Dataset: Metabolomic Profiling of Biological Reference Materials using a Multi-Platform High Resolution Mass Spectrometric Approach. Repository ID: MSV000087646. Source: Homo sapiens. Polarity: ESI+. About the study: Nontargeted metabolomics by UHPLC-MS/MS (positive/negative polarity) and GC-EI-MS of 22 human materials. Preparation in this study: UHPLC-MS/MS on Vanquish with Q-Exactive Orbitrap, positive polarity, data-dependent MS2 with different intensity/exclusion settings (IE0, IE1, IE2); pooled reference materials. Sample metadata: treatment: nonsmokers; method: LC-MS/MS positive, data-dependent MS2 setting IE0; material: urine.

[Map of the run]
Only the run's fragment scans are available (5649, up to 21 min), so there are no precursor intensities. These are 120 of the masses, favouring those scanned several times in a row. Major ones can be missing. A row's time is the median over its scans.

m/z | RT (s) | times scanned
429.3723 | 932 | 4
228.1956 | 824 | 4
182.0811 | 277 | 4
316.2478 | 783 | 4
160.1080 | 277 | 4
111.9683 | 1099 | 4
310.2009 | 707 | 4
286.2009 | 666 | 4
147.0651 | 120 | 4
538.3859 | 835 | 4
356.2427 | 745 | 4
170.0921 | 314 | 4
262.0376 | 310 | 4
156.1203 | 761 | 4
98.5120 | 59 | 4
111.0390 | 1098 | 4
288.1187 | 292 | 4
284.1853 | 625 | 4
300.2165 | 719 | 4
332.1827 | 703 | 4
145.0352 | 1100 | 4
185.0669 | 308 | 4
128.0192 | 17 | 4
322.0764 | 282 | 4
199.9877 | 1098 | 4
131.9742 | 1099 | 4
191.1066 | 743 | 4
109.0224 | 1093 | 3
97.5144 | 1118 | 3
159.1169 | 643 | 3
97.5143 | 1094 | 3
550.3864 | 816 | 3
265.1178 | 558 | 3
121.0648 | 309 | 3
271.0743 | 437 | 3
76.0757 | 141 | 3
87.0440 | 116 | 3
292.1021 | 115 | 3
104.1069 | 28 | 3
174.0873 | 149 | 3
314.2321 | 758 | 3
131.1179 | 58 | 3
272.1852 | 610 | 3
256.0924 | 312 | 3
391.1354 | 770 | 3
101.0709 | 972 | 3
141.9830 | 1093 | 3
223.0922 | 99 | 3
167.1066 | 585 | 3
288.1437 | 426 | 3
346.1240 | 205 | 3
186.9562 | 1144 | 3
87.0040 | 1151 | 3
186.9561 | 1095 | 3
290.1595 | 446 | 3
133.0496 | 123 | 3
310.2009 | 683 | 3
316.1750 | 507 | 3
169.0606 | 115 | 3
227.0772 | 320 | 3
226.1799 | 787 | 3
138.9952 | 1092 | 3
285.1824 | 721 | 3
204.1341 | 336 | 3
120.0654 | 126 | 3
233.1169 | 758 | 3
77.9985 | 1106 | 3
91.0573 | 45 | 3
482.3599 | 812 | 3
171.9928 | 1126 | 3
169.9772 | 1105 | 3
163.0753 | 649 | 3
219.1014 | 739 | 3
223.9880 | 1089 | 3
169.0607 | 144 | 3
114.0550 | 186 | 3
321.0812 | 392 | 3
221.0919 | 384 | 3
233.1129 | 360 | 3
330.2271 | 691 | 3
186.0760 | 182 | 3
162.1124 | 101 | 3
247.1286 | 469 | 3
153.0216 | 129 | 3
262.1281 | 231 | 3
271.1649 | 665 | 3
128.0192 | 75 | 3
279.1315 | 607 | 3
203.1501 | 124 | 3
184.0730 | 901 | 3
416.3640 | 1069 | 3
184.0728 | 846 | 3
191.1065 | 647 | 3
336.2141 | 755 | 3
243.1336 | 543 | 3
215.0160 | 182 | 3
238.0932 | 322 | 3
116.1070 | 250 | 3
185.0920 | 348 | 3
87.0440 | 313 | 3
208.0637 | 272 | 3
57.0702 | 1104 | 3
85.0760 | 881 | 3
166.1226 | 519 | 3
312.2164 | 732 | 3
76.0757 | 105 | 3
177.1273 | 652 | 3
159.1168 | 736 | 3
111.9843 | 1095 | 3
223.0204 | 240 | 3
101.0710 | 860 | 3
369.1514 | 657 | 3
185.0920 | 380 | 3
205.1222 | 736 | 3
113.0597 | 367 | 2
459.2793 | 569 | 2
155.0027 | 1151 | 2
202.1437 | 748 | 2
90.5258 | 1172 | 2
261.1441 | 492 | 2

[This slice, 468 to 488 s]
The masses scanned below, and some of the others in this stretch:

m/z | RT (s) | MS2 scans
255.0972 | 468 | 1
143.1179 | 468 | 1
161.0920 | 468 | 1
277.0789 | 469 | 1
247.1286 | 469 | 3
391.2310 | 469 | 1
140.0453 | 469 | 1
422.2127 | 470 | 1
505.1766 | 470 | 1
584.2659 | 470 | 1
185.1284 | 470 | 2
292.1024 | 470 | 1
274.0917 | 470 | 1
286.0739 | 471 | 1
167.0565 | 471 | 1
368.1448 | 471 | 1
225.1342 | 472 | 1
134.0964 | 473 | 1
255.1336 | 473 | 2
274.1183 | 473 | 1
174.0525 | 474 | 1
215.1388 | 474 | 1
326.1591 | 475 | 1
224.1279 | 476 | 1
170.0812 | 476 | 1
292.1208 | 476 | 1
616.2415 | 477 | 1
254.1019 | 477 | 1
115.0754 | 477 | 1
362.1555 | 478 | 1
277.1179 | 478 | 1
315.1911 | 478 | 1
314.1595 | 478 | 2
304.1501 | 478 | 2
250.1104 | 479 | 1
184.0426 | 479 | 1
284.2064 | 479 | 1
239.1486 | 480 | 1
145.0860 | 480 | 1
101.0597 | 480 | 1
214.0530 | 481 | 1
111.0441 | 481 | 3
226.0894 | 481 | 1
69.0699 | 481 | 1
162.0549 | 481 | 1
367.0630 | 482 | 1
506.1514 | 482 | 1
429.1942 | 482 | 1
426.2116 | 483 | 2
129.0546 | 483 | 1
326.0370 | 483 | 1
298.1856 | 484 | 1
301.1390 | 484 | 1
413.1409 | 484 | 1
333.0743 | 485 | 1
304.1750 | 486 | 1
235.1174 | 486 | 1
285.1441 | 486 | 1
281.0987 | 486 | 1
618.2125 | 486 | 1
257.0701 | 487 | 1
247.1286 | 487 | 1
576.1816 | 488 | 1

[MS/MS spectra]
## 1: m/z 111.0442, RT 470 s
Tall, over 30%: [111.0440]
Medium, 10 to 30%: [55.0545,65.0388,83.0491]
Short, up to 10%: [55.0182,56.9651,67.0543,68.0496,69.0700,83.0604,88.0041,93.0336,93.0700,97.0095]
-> Composition C6H7O2+; not identified further.
Peaks:
- 55.0182 = C3H3O+ (C3H4O lost)
- 55.0545 = C4H7+ (C2O2 lost)
- 65.0388 = C5H5+ (CH2O2 lost)
- 67.0543 = C5H7+ (CO2 lost)
- 83.0491 = C5H7O+ (CO lost)
- 93.0336 = C6H5O+ (H2O lost)
- 111.0440 = C6H7O2+ precursor
Chance of each structure for C6H6O2 [M+H]+:
- Resorcinol, Oc1cccc(O)c1, p=0.34
- Hydroquinone, Oc1ccc(O)cc1, p=0.05
- something else, p=0.61

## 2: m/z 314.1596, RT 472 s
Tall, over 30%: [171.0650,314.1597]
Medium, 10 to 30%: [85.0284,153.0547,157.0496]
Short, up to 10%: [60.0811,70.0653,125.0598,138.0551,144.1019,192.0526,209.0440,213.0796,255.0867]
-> Composition C15H24NO6+; not identified further.
Peaks:
- 60.0811 = C3H10N+
- 70.0653 = C4H8N+
- 85.0284 = C4H5O2+
- 125.0598 = C7H9O2+
- 138.0551 = C7H8NO2+
- 144.1019 = C7H14NO2+
- 153.0547 = C8H9O3+
- 157.0496 = C7H9O4+
- 171.0650 = C8H11O4+
- 255.0867 = C12H15O6+ (C3H9N lost)
- 314.1597 = C15H24NO6+ precursor

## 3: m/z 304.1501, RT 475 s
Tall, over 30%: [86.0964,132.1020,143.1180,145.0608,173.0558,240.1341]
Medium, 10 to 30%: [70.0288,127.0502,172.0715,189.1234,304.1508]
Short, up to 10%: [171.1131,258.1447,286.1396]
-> C12H22N3O6+; most likely C12H21N3O6 as [M+H]+. No structure assigned. Class: Polypeptides.
Peaks:
- 70.0288 = C3H4NO+
- 86.0964 = C5H12N+
- 127.0502 = C5H7N2O2+
- 132.1020 = C6H14NO2+
- 143.1180 = C7H15N2O+
- 145.0608 = C5H9N2O3+
- 171.1131 = C8H15N2O2+
- 172.0715 = C6H10N3O3+
- 173.0558 = C6H9N2O4+
- 189.1234 = C8H17N2O3+
- 240.1341 = C11H18N3O3+ (CH2O2 + H2O lost)
- 258.1447 = C11H20N3O4+ (CH2O2 lost)
- 286.1396 = C12H20N3O5+ (H2O lost)
- 304.1508 = C12H22N3O6+ precursor
Chance of each structure for C12H21N3O6 [M+H]+:
- Asp-Gly-Leu, CC(C)CC(NC(=O)CNC(=O)C(N)CC(=O)O)C(=O)O, p=0.17
- Asp-Gly-Ile, CCC(C)C(NC(=O)CNC(=O)C(N)CC(=O)O)C(=O)O, p=0.09
- something else, p=0.74

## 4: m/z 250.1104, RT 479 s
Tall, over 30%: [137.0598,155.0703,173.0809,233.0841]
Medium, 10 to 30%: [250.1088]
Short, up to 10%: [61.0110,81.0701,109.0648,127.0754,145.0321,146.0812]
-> C10H20NO4S+; most likely C10H16O4S as [M+NH4]+. No structure assigned.
Peaks:
- 137.0598 = C8H9O2+
- 155.0703 = C8H11O3+
- 173.0809 = C8H13O4+ (C2H7NS lost)
- 233.0841 = C10H17O4S+ (NH3 lost)
- 250.1088 = C10H20NO4S+ precursor

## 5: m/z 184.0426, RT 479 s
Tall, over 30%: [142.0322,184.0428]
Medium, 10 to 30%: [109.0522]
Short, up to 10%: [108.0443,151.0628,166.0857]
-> C8H10NO2S+; most likely C8H9NO2S as [M+H]+. No structure assigned.
Peaks:
- 108.0443 = C6H6NO+ (C2H4OS lost)
- 109.0522 = C6H7NO+•
- 142.0322 = C6H8NOS+ (C2H2O lost)
- 184.0428 = C8H10NO2S+ precursor

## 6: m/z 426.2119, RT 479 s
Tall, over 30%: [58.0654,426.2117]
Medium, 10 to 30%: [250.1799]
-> Tentatively O-Desmethyltramadol glucuronide, CN(C)CC1CCCCC1(O)c1cccc(OC2OC(C(=O)O)C(O)C(O)C2O)c1 or a related isomer (C21H31NO8, [M+H]+). Class: Organooxygen compounds.
Peaks:
- 58.0654 = C3H8N+
- 250.1799 = C15H24NO2+
- 426.2117 = C21H32NO8+ precursor

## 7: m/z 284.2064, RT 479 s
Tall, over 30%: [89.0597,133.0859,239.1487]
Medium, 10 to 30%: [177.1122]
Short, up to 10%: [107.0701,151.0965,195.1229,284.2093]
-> Tentatively 3,6,9,12,15-Pentaoxaheptadecan-1-ol, CCOCCOCCOCCOCCOCCO (C12H26O6, [M+NH4]+). Class: Organooxygen compounds.
Peaks:
- 89.0597 = C4H9O2+
- 133.0859 = C6H13O3+
- 151.0965 = C6H15O4+
- 195.1229 = C8H19O5+ (C4H11NO lost)
- 239.1487 = C10H23O6+ (C2H7N lost)
- 284.2093 = C12H30NO6+ precursor
Chance of each structure for C12H26O6 [M+NH4]+:
- 3,6,9,12,15-Pentaoxaheptadecan-1-ol, CCOCCOCCOCCOCCOCCO, p=0.55
- something else, p=0.45

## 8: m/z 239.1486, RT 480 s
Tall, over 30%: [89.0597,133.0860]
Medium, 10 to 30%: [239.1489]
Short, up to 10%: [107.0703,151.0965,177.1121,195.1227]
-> Composition C10H23O6+; not identified further. Possibly formed in the source.
Peaks:
- 89.0597 = C4H9O2+
- 133.0860 = C6H13O3+
- 177.1121 = C8H17O4+ (C2H6O2 lost)
- 239.1489 = C10H23O6+ precursor

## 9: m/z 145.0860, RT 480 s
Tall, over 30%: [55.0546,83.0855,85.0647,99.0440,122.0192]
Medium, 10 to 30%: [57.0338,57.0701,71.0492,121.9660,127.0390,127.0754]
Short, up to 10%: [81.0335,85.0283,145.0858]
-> Composition C7H13O3+; not identified further.
Peaks:
- 55.0546 = C4H7+ (C3H6O3 lost)
- 57.0338 = C3H5O+ (C4H8O2 lost)
- 57.0701 = C4H9+ (C3H4O3 lost)
- 71.0492 = C4H7O+ (C3H6O2 lost)
- 81.0335 = C5H5O+
- 83.0855 = C6H11+ (CH2O3 lost)
- 85.0283 = C4H5O2+ (C3H8O lost)
- 85.0647 = C5H9O+ (C2H4O2 lost)
- 99.0440 = C5H7O2+ (C2H6O lost)
- 127.0754 = C7H11O2+ (H2O lost)
- 145.0858 = C7H13O3+ precursor

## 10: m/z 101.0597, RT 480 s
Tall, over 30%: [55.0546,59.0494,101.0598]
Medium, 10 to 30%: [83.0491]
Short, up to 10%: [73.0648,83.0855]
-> C5H9O2+; most likely C5H8O2 as [M+H]+. No structure assigned.
Peaks:
- 55.0546 = C4H7+ (CH2O2 lost)
- 59.0494 = C3H7O+ (C2H2O lost)
- 83.0491 = C5H7O+ (H2O lost)
- 101.0598 = C5H9O2+ precursor
Chance of each structure for C5H8O2 [M+H]+:
- 5-valerolactone, O=C1CCCCO1, p=0.27
- pent-2-enoic acid, CCC=CC(=O)O, p=0.09
- 4-ethyloxetan-2-one, CCC1CC(=O)O1, p=0.05
- something else, p=0.59

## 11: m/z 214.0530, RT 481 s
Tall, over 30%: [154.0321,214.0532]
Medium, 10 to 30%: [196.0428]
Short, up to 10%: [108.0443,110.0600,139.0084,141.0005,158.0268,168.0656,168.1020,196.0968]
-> Tentatively N-(4-hydroxy-3-methylsulfinylphenyl)acetamide, CC(=O)Nc1ccc(O)c(S(C)=O)c1 (C9H11NO3S, [M+H]+).
Peaks:
- 108.0443 = C6H6NO+
- 110.0600 = C6H8NO+
- 141.0005 = C6H5O2S+ (C3H7NO lost)
- 154.0321 = C7H8NOS+ (C2H4O2 lost)
- 158.0268 = C6H8NO2S+ (C3H4O lost)
- 196.0428 = C9H10NO2S+ (H2O lost)
- 214.0532 = C9H12NO3S+ precursor
Chance of each structure for C9H11NO3S [M+H]+:
- N-(4-hydroxy-3-methylsulfinylphenyl)acetamide, CC(=O)Nc1ccc(O)c(S(C)=O)c1, p=0.66
- something else, p=0.34

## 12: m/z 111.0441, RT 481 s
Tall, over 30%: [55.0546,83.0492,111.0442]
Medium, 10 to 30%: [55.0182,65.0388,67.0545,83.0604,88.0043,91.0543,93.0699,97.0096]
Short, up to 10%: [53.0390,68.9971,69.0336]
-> Composition C6H7O2+; not identified further.
Peaks:
- 53.0390 = C4H5+ (C2H2O2 lost)
- 55.0182 = C3H3O+ (C3H4O lost)
- 55.0546 = C4H7+ (C2O2 lost)
- 65.0388 = C5H5+ (CH2O2 lost)
- 67.0545 = C5H7+ (CO2 lost)
- 68.9971 = C3HO2+ (C3H6 lost)
- 69.0336 = C4H5O+ (C2H2O lost)
- 83.0492 = C5H7O+ (CO lost)
- 111.0442 = C6H7O2+ precursor

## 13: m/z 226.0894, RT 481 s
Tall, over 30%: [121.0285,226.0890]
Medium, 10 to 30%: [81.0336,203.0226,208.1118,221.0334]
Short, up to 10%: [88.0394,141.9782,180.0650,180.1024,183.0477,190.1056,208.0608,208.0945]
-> Ion formula probably C11H16NO2S+.
Peaks:
- 81.0336 = C5H5O+
- 88.0394 = C3H6NO2+
- 121.0285 = C7H5O2+
- 180.1024 = C10H14NO2+ (CH2S lost)
- 183.0477 = C9H11O2S+ (C2H5N lost)
- 226.0890 = C11H16NO2S+ precursor

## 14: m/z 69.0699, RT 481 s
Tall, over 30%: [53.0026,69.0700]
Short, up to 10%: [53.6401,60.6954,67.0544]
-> Ion formula probably C5H9+. Possibly formed in the source.

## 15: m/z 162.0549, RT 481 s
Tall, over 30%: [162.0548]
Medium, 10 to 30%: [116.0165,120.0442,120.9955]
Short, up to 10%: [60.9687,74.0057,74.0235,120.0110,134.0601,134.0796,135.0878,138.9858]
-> Ion formula probably C9H8NO2+.

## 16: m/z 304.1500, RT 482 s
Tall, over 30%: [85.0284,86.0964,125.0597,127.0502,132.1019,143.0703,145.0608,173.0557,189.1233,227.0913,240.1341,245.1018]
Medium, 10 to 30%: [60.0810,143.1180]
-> C12H22N3O6+; most likely C12H21N3O6 as [M+H]+. No structure assigned.
Peaks:
- 60.0810 = C3H10N+
- 85.0284 = C4H5O2+
- 86.0964 = C5H12N+
- 125.0597 = C7H9O2+
- 127.0502 = C5H7N2O2+
- 132.1019 = C6H14NO2+
- 143.0703 = C7H11O3+
- 143.1180 = C7H15N2O+
- 145.0608 = C5H9N2O3+
- 173.0557 = C6H9N2O4+
- 189.1233 = C8H17N2O3+
- 227.0913 = C11H15O5+ (CH7N3O lost)
- 240.1341 = C11H18N3O3+ (CH2O2 + H2O lost)
- 245.1018 = C11H17O6+ (CH5N3 lost)

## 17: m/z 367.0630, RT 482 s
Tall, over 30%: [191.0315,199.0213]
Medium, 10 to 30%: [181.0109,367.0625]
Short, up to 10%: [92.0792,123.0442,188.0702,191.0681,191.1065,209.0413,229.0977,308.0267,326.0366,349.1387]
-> C14H16NaO10+; most likely C14H16O10 as [M+Na]+. No structure assigned.
Peaks:
- 181.0109 = C6H6NaO5+
- 191.0315 = C8H8NaO4+
- 199.0213 = C6H8NaO6+
- 367.0625 = C14H16NaO10+ precursor
Chance of each structure for C14H16O10 [M+Na]+:
- Vanillic acid glucuronide, COc1cc(C(=O)OC2OC(C(=O)O)C(O)C(O)C2O)ccc1O, p=0.11
- Vanillic acid 4-O-glucuronide, COc1cc(C(=O)O)ccc1OC1OC(C(=O)O)C(O)C(O)C1O, p=0.06
- something else, p=0.83

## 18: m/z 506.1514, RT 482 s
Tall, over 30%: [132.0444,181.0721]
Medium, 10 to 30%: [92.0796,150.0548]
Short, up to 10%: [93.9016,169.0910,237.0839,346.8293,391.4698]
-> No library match. Formula: undetermined.

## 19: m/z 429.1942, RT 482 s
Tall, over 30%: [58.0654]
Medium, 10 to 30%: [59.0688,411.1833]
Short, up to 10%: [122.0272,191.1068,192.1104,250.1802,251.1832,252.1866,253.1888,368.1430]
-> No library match. Formula: undetermined. Precursor loses H2O to 411.1833. Low-mass fragments fit 58.0654 C3H8N+.

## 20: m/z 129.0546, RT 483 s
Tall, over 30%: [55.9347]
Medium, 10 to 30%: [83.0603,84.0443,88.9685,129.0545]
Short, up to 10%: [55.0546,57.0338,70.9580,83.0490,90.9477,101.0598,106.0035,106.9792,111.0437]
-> Ion formula probably C6H9O3+. Some main peaks are unassigned, so the spectrum may be mixed.

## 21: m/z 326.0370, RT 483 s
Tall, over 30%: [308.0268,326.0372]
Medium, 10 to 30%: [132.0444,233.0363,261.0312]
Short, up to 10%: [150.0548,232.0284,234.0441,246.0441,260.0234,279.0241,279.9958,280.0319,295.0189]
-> [M+H]+ of C11H11N5O3S2, probably Urothion, CSc1c(C(O)CO)sc2nc3nc(N)[nH]c(=O)c3nc12.
Peaks:
- 132.0444 = C8H6NO+
- 232.0284 = C9H6N5OS+ (C2H6O2S lost)
- 233.0363 = C9H7N5OS+•
- 246.0441 = C10H8N5OS+ (CH4O2S lost)
- 260.0234 = C10H6N5O2S+
- 261.0312 = C10H7N5O2S+•
- 280.0319 = C10H10N5OS2+ (CH2O2 lost)
- 295.0189 = C10H9N5O2S2+•
- 308.0268 = C11H10N5O2S2+ (H2O lost)
- 326.0372 = C11H12N5O3S2+ precursor
Chance of each structure for C11H11N5O3S2 [M+H]+:
- Urothion, CSc1c(C(O)CO)sc2nc3nc(N)[nH]c(=O)c3nc12, p=0.76
- something else, p=0.24

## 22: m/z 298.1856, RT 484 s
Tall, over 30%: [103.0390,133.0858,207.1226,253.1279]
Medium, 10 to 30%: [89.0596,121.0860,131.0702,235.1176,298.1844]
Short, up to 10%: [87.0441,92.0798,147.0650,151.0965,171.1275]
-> Composition C12H28NO7+; not identified further.
Peaks:
- 87.0441 = C4H7O2+
- 89.0596 = C4H9O2+
- 103.0390 = C4H7O3+
- 121.0860 = C5H13O3+
- 131.0702 = C6H11O3+
- 133.0858 = C6H13O3+
- 147.0650 = C6H11O4+
- 151.0965 = C6H15O4+
- 207.1226 = C9H19O5+ (C3H9NO2 lost)
- 235.1176 = C10H19O6+
- 253.1279 = C10H21O7+ (C2H7N lost)
- 298.1844 = C12H28NO7+ precursor

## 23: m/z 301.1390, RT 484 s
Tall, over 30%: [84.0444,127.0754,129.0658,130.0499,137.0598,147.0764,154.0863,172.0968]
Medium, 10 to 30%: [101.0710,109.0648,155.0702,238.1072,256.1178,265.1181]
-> C13H21N2O6+; most likely C13H20N2O6 as [M+H]+. No structure assigned.
Peaks:
- 84.0444 = C4H6NO+
- 101.0710 = C4H9N2O+
- 109.0648 = C7H9O+
- 127.0754 = C7H11O2+
- 129.0658 = C5H9N2O2+
- 130.0499 = C5H8NO3+
- 137.0598 = C8H9O2+
- 147.0764 = C5H11N2O3+
- 154.0863 = C8H12NO2+
- 155.0702 = C8H11O3+
- 172.0968 = C8H14NO3+
- 238.1072 = C12H16NO4+ (CH5NO2 lost)
- 256.1178 = C12H18NO5+ (CH3NO lost)
- 265.1181 = C13H17N2O4+ (2 H2O lost)

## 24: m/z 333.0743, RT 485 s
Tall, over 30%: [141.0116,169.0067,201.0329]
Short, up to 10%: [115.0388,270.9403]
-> Ion formula probably C12H17N2O7S+.
Peaks:
- 141.0116 = C5H5N2OS+
- 169.0067 = C6H5N2O2S+
- 201.0329 = C7H9N2O3S+
Chance of each structure for C12H16N2O7S [M+H]+:
- COC(=O)Cc1cn(C2OC(CO)C(O)C2O)c(=S)[nH]c1=O, p=0.37
- COC(=O)Cc1cn(C2OC(CO)C(O)C2O)c(=O)[nH]c1=S, p=0.04
- COC(C=O)c1cn(C2OC(CO)C(O)C2O)c(=S)[nH]c1=O, p=0.03
- something else, p=0.56

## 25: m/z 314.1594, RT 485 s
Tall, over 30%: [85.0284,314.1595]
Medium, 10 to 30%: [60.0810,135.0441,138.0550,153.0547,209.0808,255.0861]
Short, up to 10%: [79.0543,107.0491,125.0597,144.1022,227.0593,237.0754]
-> C15H24NO6+; most likely C15H23NO6 as [M+H]+. No structure assigned.
Peaks:
- 60.0810 = C3H10N+
- 85.0284 = C4H5O2+
- 107.0491 = C7H7O+
- 125.0597 = C7H9O2+
- 135.0441 = C8H7O2+
- 138.0550 = C7H8NO2+
- 153.0547 = C8H9O3+
- 209.0808 = C11H13O4+
- 237.0754 = C12H13O5+
- 255.0861 = C12H15O6+ (C3H9N lost)
- 314.1595 = C15H24NO6+ precursor

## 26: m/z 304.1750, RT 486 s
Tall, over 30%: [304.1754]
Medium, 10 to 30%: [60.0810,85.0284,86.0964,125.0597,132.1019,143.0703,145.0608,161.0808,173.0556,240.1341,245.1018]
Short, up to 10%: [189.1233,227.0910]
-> Lipid: CAR 7:1;O2 (C14H25NO6, [M+H]+). The places of the oxygens and of any double bond are not determined.
Peaks:
- 60.0810 = C3H10N+
- 85.0284 = C4H5O2+
- 86.0964 = C5H12N+
- 125.0597 = C7H9O2+
- 132.1019 = C6H14NO2+
- 143.0703 = C7H11O3+
- 161.0808 = C7H13O4+
- 227.0910 = C11H15O5+
- 245.1018 = C11H17O6+ (C3H9N lost)
- 304.1754 = C14H26NO6+ precursor

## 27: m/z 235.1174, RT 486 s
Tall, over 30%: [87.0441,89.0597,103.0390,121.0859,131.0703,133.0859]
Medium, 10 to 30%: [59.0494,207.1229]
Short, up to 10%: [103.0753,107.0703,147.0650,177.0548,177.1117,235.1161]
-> Composition C10H19O6+; not identified further.
Peaks:
- 59.0494 = C3H7O+
- 87.0441 = C4H7O2+
- 89.0597 = C4H9O2+
- 103.0390 = C4H7O3+
- 103.0753 = C5H11O2+
- 121.0859 = C5H13O3+
- 131.0703 = C6H11O3+
- 133.0859 = C6H13O3+
- 147.0650 = C6H11O4+ (C4H8O2 lost)
- 207.1229 = C9H19O5+ (CO lost)
- 235.1161 = C10H19O6+ precursor

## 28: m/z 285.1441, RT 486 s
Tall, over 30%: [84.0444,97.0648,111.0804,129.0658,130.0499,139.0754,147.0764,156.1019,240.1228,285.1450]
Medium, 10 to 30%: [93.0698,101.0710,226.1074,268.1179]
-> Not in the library, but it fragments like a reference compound (CCCC=CC(=O)NC(CCC(N)=O)C(=O)O) offset by +42.0106 = +C2H2O. So [M+H]+ of C13H20N2O5. The formula is firmer than the structure.
Peaks:
- 84.0444 = C4H6NO+
- 97.0648 = C6H9O+
- 101.0710 = C4H9N2O+
- 111.0804 = C7H11O+
- 129.0658 = C5H9N2O2+
- 130.0499 = C5H8NO3+
- 139.0754 = C8H11O2+
- 147.0764 = C5H11N2O3+
- 156.1019 = C8H14NO2+
- 226.1074 = C11H16NO4+ (C2H5NO lost)
- 240.1228 = C12H18NO4+ (CH3NO lost)
- 268.1179 = C13H18NO5+ (NH3 lost)
- 285.1450 = C13H21N2O5+ precursor

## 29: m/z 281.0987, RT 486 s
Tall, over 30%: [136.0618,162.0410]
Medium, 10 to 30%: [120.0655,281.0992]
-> Tentatively 3-hydroxy-2-(7H-purin-6-ylcarbamoylamino)butanoic acid, CC(O)C(NC(=O)Nc1ncnc2nc[nH]c12)C(=O)O (C10H12N6O4, [M+H]+).
Peaks:
- 120.0655 = C4H10NO3+
- 136.0618 = C5H6N5+
- 162.0410 = C6H4N5O+
- 281.0992 = C10H13N6O4+ precursor
Chance of each structure for C10H12N6O4 [M+H]+:
- 3-hydroxy-2-(7H-purin-6-ylcarbamoylamino)butanoic acid, CC(O)C(NC(=O)Nc1ncnc2nc[nH]c12)C(=O)O, p=0.66
- something else, p=0.34

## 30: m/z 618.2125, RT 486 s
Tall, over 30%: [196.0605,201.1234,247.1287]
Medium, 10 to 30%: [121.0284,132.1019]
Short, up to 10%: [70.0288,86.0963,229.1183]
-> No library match. Ranked ion formulas (unconfirmed): C25H36N3O15+, score 0.09. Low-mass fragments fit 132.1019 C6H14NO2+, 86.0963 C5H12N+.

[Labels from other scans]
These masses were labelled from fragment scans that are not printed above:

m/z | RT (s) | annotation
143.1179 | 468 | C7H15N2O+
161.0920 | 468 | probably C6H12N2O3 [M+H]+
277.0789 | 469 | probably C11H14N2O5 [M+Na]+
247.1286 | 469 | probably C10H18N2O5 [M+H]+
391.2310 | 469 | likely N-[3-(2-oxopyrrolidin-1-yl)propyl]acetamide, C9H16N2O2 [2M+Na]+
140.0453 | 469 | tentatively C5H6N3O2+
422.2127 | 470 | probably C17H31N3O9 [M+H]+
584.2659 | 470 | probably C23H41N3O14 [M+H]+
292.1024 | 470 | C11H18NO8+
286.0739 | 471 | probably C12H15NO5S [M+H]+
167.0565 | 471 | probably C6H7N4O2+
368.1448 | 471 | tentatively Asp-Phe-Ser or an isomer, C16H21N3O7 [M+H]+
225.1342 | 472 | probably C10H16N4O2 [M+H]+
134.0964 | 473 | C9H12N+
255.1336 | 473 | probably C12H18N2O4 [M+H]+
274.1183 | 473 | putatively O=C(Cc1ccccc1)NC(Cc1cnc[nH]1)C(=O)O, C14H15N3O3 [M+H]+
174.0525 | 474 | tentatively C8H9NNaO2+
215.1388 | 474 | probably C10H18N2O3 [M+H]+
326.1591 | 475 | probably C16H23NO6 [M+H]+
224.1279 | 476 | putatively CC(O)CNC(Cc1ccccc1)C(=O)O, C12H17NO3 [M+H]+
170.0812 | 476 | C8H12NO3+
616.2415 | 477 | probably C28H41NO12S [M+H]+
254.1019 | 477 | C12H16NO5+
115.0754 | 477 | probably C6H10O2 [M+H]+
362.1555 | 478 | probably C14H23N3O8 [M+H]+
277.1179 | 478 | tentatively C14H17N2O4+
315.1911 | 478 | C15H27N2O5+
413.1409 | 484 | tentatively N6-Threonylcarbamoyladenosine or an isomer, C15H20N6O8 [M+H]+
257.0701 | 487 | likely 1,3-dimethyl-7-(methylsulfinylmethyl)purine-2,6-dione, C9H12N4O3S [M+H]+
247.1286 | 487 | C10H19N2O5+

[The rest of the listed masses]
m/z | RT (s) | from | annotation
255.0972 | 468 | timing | probably [M+H]+ of the molecule that gives 277.0789 (C11H14N2O5)
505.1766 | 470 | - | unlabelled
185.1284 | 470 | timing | probably [M+H]+ of the molecule that gives 391.2310 (likely N-[3-(2-oxopyrrolidin-1-yl)propyl]acetamide)
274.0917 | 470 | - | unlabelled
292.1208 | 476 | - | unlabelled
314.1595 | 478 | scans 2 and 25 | probably C15H23NO6 [M+H]+
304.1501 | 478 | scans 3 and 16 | probably C12H21N3O6 [M+H]+
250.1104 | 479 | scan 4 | probably C10H16O4S [M+NH4]+
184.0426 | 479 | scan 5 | probably C8H9NO2S [M+H]+
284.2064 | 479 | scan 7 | tentatively 3,6,9,12,15-Pentaoxaheptadecan-1-ol, C12H26O6 [M+NH4]+, usually a lab contaminant
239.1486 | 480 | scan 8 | C10H23O6+
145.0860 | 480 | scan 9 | C7H13O3+
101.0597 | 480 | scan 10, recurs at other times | probably C5H8O2 [M+H]+ (perhaps background, or a peak's tail)
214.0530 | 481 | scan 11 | tentatively N-(4-hydroxy-3-methylsulfinylphenyl)acetamide, C9H11NO3S [M+H]+
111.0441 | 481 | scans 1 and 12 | C6H7O2+
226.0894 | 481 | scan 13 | tentatively C11H16NO2S+
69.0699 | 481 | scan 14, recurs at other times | tentatively C5H9+ (perhaps background, or a peak's tail)
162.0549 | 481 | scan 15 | tentatively C9H8NO2+
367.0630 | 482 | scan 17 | probably C14H16O10 [M+Na]+
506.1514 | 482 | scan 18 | unlabelled
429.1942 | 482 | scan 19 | unlabelled
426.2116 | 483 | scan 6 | tentatively O-Desmethyltramadol glucuronide or an isomer, C21H31NO8 [M+H]+
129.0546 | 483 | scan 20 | tentatively C6H9O3+ (the spectrum may be mixed)
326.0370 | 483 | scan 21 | likely Urothion, C11H11N5O3S2 [M+H]+
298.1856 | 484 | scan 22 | C12H28NO7+
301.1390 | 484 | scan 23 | probably C13H20N2O6 [M+H]+
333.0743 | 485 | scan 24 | tentatively C12H17N2O7S+
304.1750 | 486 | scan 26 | CAR 7:1;O2, C14H25NO6 [M+H]+
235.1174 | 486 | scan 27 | C10H19O6+
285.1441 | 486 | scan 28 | probably C13H20N2O5 [M+H]+
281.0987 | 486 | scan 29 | tentatively 3-hydroxy-2-(7H-purin-6-ylcarbamoylamino)butanoic acid, C10H12N6O4 [M+H]+
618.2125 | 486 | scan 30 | unlabelled
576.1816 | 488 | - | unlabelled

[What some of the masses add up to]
- At 469 s, 2 masses probably come from one molecule, C11H14N2O5: 277.0789 [M+Na]+ and 255.0972 [M+H]+.
- At 469 s, 2 masses probably come from one molecule, likely N-[3-(2-oxopyrrolidin-1-yl)propyl]acetamide (C9H16N2O2): 391.2310 [2M+Na]+ and 185.1284 [M+H]+.